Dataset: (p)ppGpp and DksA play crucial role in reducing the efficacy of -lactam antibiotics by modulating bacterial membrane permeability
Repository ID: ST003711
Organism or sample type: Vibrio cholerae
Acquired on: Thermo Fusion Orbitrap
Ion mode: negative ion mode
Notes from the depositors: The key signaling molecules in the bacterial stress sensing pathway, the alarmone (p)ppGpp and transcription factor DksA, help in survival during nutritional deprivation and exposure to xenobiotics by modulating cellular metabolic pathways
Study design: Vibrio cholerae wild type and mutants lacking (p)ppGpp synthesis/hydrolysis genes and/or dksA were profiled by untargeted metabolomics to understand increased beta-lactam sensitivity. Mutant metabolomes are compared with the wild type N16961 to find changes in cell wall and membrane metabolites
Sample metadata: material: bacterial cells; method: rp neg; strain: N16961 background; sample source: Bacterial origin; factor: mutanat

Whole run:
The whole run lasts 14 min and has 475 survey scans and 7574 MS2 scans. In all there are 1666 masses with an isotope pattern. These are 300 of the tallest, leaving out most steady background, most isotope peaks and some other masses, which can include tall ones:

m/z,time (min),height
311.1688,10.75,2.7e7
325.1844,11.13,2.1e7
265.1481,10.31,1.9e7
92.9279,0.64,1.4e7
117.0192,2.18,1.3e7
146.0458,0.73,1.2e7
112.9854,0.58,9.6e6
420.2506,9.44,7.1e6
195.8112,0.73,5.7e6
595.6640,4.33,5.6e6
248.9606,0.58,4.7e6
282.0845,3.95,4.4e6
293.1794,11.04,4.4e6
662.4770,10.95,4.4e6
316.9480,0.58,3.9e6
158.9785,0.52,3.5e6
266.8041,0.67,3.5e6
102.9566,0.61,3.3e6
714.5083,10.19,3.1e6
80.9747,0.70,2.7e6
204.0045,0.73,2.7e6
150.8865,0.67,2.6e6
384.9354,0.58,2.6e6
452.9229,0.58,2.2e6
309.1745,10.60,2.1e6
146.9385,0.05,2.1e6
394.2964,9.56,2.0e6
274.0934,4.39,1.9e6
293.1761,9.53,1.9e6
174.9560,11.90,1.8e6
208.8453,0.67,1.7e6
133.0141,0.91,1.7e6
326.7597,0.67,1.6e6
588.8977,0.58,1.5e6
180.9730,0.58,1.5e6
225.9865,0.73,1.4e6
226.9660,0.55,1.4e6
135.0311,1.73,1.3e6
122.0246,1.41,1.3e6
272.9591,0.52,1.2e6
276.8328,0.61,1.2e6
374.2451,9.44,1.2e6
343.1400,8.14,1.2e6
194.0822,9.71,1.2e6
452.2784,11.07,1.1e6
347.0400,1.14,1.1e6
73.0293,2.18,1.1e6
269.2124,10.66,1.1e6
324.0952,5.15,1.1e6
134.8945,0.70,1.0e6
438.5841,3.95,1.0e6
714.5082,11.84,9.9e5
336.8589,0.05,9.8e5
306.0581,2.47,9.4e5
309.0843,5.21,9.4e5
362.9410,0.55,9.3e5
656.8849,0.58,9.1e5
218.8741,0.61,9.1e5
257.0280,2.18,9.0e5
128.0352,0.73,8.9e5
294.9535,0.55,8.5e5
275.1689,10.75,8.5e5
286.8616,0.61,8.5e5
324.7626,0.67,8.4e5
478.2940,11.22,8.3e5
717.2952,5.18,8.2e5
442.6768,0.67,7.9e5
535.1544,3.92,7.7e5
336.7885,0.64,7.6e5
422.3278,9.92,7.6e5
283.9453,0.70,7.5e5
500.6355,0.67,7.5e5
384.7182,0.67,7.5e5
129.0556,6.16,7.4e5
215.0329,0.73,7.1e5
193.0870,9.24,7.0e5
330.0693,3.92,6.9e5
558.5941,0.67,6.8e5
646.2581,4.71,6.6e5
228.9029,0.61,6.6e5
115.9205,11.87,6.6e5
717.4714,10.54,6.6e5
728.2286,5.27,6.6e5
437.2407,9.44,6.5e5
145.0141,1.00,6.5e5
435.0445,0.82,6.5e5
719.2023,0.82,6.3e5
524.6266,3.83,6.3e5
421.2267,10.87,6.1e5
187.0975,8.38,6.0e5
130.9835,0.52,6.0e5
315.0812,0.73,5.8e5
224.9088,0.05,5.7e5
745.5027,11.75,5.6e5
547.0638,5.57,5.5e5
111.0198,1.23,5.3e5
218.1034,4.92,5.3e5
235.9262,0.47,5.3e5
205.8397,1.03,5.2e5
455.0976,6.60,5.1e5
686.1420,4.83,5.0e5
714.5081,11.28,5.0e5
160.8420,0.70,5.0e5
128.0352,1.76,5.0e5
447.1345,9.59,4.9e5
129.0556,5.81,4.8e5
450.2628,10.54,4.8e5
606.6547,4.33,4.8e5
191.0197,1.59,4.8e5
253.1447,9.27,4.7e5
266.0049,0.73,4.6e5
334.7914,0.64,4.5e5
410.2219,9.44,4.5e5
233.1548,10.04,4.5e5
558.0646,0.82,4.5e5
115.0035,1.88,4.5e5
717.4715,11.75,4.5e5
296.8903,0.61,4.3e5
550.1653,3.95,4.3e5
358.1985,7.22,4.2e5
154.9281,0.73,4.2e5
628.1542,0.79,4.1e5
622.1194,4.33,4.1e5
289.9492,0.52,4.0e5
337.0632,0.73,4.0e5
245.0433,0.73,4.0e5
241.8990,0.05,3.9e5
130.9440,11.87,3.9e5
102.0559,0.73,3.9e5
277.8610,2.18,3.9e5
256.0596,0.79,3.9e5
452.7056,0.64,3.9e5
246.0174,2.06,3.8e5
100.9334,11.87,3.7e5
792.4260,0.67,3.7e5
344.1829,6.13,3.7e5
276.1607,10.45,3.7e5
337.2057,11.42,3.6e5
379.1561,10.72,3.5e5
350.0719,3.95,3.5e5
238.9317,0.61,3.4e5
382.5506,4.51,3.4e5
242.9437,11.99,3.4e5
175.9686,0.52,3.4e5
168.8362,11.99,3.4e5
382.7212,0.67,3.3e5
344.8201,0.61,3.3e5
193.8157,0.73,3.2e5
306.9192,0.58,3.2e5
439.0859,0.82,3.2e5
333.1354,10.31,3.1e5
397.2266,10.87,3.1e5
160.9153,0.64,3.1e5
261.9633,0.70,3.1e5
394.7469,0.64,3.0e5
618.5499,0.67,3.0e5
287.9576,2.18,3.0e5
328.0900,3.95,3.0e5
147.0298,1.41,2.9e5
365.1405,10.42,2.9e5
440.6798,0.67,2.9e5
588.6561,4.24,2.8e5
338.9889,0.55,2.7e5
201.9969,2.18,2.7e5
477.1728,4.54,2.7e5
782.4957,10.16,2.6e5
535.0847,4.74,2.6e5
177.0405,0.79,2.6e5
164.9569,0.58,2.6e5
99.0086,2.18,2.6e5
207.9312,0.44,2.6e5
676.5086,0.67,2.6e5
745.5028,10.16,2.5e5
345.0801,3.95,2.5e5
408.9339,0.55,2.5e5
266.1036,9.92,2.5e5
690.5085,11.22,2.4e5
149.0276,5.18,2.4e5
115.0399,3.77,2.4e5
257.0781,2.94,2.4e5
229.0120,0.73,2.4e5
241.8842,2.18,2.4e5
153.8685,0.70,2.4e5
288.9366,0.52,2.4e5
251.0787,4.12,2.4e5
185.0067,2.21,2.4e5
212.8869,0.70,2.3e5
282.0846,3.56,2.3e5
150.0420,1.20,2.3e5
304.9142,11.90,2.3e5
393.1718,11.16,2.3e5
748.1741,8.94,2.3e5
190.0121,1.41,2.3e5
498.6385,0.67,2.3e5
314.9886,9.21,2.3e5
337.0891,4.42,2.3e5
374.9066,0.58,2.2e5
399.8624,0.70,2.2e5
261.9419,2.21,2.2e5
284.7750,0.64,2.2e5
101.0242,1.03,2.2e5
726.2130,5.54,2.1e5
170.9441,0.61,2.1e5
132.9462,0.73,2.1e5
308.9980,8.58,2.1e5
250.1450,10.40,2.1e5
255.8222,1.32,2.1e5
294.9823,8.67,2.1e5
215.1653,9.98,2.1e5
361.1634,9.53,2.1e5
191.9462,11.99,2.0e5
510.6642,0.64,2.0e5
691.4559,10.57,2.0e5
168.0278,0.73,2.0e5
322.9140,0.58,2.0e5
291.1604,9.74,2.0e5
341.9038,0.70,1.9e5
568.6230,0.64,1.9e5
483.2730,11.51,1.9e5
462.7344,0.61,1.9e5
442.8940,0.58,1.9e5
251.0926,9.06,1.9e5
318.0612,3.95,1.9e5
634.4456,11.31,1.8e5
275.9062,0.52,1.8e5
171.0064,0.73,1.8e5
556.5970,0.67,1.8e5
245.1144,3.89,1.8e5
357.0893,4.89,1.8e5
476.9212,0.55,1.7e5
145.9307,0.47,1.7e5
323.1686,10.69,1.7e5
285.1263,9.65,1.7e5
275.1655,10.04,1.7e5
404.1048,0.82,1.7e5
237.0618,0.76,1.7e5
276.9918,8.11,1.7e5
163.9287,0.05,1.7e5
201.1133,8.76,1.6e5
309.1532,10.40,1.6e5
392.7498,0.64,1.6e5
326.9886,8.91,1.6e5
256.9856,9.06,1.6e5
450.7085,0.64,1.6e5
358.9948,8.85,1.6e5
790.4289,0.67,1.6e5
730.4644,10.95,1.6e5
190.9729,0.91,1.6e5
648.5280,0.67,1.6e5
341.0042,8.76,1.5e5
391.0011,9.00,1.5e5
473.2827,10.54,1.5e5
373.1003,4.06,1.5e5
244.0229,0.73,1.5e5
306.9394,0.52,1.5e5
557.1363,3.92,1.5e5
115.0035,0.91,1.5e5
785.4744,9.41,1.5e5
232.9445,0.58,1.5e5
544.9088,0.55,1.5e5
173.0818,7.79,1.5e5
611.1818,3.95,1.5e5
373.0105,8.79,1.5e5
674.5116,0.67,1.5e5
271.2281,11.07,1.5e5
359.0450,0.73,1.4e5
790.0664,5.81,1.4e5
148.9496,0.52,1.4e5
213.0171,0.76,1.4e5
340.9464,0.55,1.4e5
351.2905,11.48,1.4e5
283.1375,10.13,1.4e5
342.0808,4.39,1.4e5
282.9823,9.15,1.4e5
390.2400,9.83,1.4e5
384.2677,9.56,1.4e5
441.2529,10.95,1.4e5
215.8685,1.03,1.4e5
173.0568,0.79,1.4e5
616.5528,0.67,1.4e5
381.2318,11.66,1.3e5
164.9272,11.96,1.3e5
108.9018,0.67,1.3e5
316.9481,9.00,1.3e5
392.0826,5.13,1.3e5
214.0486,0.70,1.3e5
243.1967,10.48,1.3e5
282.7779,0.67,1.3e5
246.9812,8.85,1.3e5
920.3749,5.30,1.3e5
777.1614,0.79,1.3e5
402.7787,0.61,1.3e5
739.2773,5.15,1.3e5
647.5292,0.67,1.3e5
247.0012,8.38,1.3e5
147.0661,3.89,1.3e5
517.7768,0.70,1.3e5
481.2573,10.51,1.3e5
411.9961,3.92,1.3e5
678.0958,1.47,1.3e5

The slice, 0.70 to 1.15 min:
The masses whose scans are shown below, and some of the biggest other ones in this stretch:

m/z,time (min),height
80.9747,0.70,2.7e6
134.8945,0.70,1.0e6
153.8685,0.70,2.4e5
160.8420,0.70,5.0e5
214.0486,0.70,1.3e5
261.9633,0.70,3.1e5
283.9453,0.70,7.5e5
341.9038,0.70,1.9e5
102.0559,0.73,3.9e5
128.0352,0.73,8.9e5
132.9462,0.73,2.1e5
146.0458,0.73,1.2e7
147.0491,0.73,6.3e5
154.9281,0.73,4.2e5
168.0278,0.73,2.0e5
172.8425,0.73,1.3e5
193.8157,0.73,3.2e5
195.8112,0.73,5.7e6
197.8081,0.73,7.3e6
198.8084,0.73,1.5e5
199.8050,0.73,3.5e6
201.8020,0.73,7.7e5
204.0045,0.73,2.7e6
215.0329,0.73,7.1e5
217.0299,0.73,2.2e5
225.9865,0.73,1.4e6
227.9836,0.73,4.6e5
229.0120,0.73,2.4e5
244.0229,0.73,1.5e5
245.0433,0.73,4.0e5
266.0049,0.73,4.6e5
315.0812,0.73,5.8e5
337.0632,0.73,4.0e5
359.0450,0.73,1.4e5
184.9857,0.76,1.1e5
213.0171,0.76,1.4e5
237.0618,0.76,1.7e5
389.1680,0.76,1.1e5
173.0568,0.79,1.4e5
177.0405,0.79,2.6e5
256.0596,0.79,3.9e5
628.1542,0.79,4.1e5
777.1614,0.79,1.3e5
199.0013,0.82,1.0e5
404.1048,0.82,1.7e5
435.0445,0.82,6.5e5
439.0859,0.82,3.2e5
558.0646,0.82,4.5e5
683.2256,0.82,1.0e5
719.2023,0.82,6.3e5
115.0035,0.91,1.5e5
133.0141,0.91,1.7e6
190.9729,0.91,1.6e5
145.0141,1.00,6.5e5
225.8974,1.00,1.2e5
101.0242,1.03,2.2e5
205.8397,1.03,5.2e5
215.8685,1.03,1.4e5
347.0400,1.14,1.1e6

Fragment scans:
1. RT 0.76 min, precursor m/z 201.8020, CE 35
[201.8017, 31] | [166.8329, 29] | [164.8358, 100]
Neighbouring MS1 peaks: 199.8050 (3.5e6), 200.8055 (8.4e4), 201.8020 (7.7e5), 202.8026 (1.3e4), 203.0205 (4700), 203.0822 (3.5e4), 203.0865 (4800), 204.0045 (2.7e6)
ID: Likely inorganic or metal-containing ion. This scan alone may not settle the call. (p = 0.78)

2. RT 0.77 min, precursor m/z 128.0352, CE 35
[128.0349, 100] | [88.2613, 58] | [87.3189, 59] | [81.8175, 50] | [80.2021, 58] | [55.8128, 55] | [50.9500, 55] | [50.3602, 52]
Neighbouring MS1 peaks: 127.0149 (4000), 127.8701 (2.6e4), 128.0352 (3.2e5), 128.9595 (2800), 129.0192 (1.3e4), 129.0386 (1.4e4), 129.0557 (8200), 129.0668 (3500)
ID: The ion is C5H6NO3-. Another ion of the same compound would help confirm this. Some main peaks are unassigned, so the spectrum may be mixed.

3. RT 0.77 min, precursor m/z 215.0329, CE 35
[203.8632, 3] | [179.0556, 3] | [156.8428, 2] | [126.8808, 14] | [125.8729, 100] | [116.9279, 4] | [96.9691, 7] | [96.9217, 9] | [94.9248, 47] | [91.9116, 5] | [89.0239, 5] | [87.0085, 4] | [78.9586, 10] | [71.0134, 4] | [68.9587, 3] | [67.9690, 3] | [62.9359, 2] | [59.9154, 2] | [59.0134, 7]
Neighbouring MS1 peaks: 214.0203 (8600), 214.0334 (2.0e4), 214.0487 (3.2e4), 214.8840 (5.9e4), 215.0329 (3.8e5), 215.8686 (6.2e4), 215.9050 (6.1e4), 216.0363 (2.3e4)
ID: Likely inorganic or metal-containing ion. (p = 0.80)

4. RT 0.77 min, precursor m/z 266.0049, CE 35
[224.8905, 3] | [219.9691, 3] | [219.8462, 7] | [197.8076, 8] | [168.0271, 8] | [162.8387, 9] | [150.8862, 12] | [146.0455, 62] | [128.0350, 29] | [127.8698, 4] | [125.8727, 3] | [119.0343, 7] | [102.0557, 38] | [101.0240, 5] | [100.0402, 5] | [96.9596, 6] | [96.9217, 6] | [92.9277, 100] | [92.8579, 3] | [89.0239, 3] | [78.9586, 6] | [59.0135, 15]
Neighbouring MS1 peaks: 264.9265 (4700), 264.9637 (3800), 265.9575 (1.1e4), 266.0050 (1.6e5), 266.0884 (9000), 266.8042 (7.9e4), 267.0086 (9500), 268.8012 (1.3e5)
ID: Best ion formula, uncertain: C5H10NNaO8P-. (p = 0.70) Likely class: Carboxylic acids and derivatives. Another ion of the same compound would help confirm this.

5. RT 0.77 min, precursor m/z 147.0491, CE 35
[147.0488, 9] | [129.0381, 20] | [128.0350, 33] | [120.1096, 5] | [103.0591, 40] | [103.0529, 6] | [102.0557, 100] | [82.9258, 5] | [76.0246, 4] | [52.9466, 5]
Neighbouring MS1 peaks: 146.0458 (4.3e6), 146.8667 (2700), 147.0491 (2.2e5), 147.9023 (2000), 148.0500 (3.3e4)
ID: Likely glutamic acid, NC(CCC(=O)O)C(=O)O (C5H9NO4, [M-H]-). (p = 0.83) Likely class: Carboxylic acids and derivatives. What was isolated is the M+1 isotope of that ion.

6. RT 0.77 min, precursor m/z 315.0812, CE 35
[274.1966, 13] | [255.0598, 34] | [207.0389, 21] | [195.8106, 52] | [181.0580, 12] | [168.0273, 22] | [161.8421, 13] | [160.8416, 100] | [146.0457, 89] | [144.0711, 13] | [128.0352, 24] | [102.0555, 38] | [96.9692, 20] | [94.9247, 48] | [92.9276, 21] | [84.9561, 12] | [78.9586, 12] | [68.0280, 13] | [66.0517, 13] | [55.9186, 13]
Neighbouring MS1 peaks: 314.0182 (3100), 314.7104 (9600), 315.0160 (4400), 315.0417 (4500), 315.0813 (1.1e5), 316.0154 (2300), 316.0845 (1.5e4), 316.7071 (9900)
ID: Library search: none. No confident formula. Mass differences fit C2H4O2 to 255.0598.

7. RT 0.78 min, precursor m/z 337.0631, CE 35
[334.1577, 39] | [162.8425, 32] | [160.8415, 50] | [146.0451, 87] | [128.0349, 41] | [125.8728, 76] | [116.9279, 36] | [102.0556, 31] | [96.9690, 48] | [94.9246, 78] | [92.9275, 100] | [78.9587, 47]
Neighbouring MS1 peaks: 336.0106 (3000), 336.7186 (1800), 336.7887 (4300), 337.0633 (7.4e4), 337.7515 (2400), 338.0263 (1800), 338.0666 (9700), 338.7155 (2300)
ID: Likely inorganic or metal-containing ion. (p = 0.65)

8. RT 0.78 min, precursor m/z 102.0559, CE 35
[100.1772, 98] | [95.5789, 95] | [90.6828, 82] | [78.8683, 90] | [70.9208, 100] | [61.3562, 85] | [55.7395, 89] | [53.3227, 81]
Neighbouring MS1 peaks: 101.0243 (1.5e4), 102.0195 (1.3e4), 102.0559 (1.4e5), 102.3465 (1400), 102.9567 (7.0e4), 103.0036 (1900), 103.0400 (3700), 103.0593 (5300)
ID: Appears at about the same time as scan 4, which has this ion among its fragments, so it may be a piece broken off in the ion source. Going by this scan only: Best ion formula, uncertain: C4H8NO2-. Possibly formed in the source. Some main peaks are unassigned, so the spectrum may be mixed.

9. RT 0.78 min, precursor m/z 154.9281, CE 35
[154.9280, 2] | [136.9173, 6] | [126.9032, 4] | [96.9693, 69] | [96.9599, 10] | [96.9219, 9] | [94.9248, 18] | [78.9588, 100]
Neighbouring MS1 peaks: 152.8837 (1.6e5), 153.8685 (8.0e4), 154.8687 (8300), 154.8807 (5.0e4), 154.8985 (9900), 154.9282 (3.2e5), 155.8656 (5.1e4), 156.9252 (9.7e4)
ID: Likely inorganic or metal-containing ion. (p = 0.80)

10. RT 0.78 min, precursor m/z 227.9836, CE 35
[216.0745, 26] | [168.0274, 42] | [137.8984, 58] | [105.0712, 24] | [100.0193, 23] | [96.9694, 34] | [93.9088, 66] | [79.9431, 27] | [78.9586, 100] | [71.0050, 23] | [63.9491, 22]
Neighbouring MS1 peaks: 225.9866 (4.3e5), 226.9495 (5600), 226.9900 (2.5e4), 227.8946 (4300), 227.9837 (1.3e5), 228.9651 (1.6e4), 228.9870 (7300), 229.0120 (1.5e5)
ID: Likely inorganic or metal-containing ion. (p = 0.65)

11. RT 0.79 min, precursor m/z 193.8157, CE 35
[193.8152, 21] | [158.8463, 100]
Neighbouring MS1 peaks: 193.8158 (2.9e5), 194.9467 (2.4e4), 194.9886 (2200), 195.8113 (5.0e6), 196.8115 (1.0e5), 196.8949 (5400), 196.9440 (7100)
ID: Likely inorganic or metal-containing ion. This scan alone may not settle the call. (p = 0.78)

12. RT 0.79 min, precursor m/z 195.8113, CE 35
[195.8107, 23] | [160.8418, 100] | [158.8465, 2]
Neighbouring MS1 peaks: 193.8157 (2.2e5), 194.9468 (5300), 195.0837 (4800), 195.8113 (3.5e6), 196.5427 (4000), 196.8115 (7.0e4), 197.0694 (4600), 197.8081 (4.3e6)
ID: Likely inorganic or metal-containing ion. (p = 0.80)

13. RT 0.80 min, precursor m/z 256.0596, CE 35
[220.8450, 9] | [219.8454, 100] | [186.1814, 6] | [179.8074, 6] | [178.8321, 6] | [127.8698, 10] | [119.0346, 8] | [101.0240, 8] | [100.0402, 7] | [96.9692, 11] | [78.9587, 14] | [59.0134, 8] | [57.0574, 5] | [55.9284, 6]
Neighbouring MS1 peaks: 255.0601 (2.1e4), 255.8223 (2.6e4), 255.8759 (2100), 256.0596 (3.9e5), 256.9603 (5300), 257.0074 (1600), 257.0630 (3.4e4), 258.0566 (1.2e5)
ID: Best ion formula, uncertain: C8H15ClNO6-. This scan alone may not settle the call. Some main peaks are unassigned, so the spectrum may be mixed.

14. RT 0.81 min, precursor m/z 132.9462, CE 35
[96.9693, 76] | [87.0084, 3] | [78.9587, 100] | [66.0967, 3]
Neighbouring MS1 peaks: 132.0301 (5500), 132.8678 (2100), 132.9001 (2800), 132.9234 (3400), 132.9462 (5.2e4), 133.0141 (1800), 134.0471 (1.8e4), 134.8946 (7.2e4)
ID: Likely inorganic or metal-containing ion. (p = 0.80)

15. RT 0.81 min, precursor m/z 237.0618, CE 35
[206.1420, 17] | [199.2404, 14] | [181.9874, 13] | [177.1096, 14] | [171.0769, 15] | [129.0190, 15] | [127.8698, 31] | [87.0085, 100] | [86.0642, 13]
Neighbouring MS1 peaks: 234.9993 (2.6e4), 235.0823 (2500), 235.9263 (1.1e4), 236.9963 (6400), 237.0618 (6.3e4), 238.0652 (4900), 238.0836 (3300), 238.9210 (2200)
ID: C8H13O8-; most likely C8H14O8 as [M-H]-. No structure assigned. Some main peaks are unassigned, so the spectrum may be mixed.

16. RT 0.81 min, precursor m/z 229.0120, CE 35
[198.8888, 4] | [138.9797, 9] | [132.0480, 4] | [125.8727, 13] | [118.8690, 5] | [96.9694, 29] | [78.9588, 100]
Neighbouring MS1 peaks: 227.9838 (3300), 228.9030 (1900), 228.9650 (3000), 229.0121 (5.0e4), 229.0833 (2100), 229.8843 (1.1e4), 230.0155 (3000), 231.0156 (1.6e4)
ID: Fragment formulas: 138.9797 C2H4O5P-, 96.9694 H2O4P-, 78.9588 O3P-. [M-H]- of C5H11O8P; best candidate, uncertain: Ribose-5-phosphate, O=CC(O)C(O)C(O)COP(=O)(O)O. (p = 0.57).
Possible structures for C5H11O8P [M-H]- (probability): Ribose-5-phosphate, O=CC(O)C(O)C(O)COP(=O)(O)O: 0.57; Ribose 5-phosphate, O=P(O)(O)OCC1OC(O)C(O)C1O: 0.08; not listed: 0.35

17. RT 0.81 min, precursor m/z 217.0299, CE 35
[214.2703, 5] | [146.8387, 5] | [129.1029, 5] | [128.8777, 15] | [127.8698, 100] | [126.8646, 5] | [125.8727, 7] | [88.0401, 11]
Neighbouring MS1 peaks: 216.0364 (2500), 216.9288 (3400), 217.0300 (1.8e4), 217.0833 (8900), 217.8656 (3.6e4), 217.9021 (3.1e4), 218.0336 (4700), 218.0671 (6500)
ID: Likely inorganic or metal-containing ion. (p = 0.80)

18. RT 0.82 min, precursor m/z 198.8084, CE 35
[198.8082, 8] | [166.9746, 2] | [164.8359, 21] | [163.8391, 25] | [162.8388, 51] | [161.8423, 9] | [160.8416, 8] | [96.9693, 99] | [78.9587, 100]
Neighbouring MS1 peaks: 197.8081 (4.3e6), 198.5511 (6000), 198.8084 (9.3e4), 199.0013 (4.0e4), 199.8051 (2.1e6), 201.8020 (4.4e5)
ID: Likely inorganic or metal-containing ion. (p = 0.80)

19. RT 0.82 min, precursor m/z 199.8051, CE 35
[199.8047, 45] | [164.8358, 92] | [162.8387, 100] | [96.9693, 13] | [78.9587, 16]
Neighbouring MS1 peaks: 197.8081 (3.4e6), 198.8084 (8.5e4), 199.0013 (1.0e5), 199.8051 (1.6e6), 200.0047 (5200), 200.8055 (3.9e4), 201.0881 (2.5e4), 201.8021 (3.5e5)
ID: Likely inorganic or metal-containing ion. (p = 0.80)

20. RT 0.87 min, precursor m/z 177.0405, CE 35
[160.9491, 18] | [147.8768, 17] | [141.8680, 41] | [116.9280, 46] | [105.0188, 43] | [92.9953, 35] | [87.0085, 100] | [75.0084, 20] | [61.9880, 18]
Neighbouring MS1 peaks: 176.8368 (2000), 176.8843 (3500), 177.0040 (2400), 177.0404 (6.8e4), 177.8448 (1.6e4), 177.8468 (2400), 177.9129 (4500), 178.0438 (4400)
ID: The ion is C6H9O6-. Some main peaks are unassigned, so the spectrum may be mixed.

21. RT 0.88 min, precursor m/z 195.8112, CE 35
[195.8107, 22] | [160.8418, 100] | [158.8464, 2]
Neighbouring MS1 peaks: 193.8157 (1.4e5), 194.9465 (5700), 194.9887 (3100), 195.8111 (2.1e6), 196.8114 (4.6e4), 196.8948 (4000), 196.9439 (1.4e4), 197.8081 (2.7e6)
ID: Likely inorganic or metal-containing ion. (p = 0.80)

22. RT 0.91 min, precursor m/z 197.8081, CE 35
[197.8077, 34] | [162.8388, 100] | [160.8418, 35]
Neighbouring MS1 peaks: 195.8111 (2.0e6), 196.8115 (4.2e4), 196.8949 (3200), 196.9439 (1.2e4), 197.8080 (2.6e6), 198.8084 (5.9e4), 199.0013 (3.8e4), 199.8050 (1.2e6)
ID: Likely inorganic or metal-containing ion. This scan alone may not settle the call. (p = 0.78)

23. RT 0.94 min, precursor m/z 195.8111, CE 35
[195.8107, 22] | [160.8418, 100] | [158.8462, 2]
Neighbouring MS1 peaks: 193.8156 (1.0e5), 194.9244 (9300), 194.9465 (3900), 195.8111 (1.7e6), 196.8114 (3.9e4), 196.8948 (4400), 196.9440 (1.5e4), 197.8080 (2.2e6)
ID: Likely inorganic or metal-containing ion. (p = 0.80)

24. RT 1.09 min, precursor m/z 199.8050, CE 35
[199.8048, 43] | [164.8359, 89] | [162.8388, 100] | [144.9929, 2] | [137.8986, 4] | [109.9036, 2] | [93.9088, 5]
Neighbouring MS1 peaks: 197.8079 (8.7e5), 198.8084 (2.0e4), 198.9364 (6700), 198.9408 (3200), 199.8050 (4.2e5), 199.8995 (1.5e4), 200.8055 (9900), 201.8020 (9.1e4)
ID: Likely inorganic or metal-containing ion. (p = 0.80)

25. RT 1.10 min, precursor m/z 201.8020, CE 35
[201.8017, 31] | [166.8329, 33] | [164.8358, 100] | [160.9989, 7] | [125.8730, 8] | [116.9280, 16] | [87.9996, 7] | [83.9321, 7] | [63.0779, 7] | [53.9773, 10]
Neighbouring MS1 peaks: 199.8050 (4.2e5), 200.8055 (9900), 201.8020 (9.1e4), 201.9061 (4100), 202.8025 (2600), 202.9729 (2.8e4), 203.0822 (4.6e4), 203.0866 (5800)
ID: Likely inorganic or metal-containing ion. (p = 0.80)

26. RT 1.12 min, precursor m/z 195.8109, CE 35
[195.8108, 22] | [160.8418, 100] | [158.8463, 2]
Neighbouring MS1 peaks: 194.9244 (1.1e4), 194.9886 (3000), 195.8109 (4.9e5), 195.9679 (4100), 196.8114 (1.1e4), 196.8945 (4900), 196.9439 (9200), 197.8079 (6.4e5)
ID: Likely inorganic or metal-containing ion. (p = 0.80)

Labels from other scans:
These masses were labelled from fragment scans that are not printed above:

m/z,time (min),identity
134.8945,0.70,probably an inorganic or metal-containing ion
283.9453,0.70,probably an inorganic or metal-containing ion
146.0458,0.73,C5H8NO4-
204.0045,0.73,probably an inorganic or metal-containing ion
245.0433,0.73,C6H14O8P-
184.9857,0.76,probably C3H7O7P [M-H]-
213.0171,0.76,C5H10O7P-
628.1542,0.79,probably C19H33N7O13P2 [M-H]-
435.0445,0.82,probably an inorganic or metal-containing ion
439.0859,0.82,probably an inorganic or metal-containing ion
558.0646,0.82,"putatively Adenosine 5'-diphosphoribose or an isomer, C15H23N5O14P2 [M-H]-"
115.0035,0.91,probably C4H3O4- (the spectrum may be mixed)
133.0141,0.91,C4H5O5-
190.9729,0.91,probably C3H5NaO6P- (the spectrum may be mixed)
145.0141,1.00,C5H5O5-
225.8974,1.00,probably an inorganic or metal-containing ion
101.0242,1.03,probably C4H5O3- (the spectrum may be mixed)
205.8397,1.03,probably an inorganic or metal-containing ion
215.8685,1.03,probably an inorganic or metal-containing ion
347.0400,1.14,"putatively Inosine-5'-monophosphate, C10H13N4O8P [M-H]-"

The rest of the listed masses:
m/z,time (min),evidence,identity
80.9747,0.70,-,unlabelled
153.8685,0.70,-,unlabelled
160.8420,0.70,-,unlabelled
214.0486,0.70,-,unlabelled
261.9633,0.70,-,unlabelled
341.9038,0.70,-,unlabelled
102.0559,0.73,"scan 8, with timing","C4H8NO2-, probably an in-source fragment of the molecule that gives 266.0049 (tentatively C5H10NNaO8P-)"
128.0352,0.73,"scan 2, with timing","C5H6NO3-, probably an in-source fragment of the molecule that gives 266.0049 (tentatively C5H10NNaO8P-)"
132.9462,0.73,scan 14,probably an inorganic or metal-containing ion
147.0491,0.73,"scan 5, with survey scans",probably an isotope peak of 146.0458
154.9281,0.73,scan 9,probably an inorganic or metal-containing ion
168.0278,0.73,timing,probably [M+Na-2H]- of the molecule that gives 146.0458 (C5H9NO4)
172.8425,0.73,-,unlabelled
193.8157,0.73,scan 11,probably an inorganic or metal-containing ion
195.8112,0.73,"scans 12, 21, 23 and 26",probably an inorganic or metal-containing ion
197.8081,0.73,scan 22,probably an inorganic or metal-containing ion
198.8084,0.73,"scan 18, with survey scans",probably an isotope peak of 195.8112
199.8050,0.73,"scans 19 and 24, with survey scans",probably an isotope peak of 197.8081
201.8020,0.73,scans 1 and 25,probably an inorganic or metal-containing ion
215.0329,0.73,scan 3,probably an inorganic or metal-containing ion
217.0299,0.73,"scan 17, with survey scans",probably an isotope peak of 215.0329
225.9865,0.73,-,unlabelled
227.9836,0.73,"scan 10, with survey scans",probably an isotope peak of 225.9865
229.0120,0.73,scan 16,"tentatively Ribose-5-phosphate, C5H11O8P [M-H]-"
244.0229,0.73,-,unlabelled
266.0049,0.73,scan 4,tentatively C5H10NNaO8P-
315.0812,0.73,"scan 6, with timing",probably [2M+Na-2H]- of the molecule that gives 146.0458 (C5H9NO4)
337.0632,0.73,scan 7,probably an inorganic or metal-containing ion
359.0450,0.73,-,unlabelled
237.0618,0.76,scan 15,probably C8H14O8 [M-H]- (the spectrum may be mixed)
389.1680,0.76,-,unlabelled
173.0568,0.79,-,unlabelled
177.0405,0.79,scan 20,probably C6H9O6- (the spectrum may be mixed)
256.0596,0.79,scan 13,tentatively C8H15ClNO6- (the spectrum may be mixed)
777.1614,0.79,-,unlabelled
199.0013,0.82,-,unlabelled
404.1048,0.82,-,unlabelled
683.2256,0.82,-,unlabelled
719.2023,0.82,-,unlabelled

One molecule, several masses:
- At 0.73 min, 3 masses probably come from one molecule, C5H9NO4: 146.0458 [M-H]-, 168.0278 [M+Na-2H]- and 315.0812 [2M+Na-2H]-.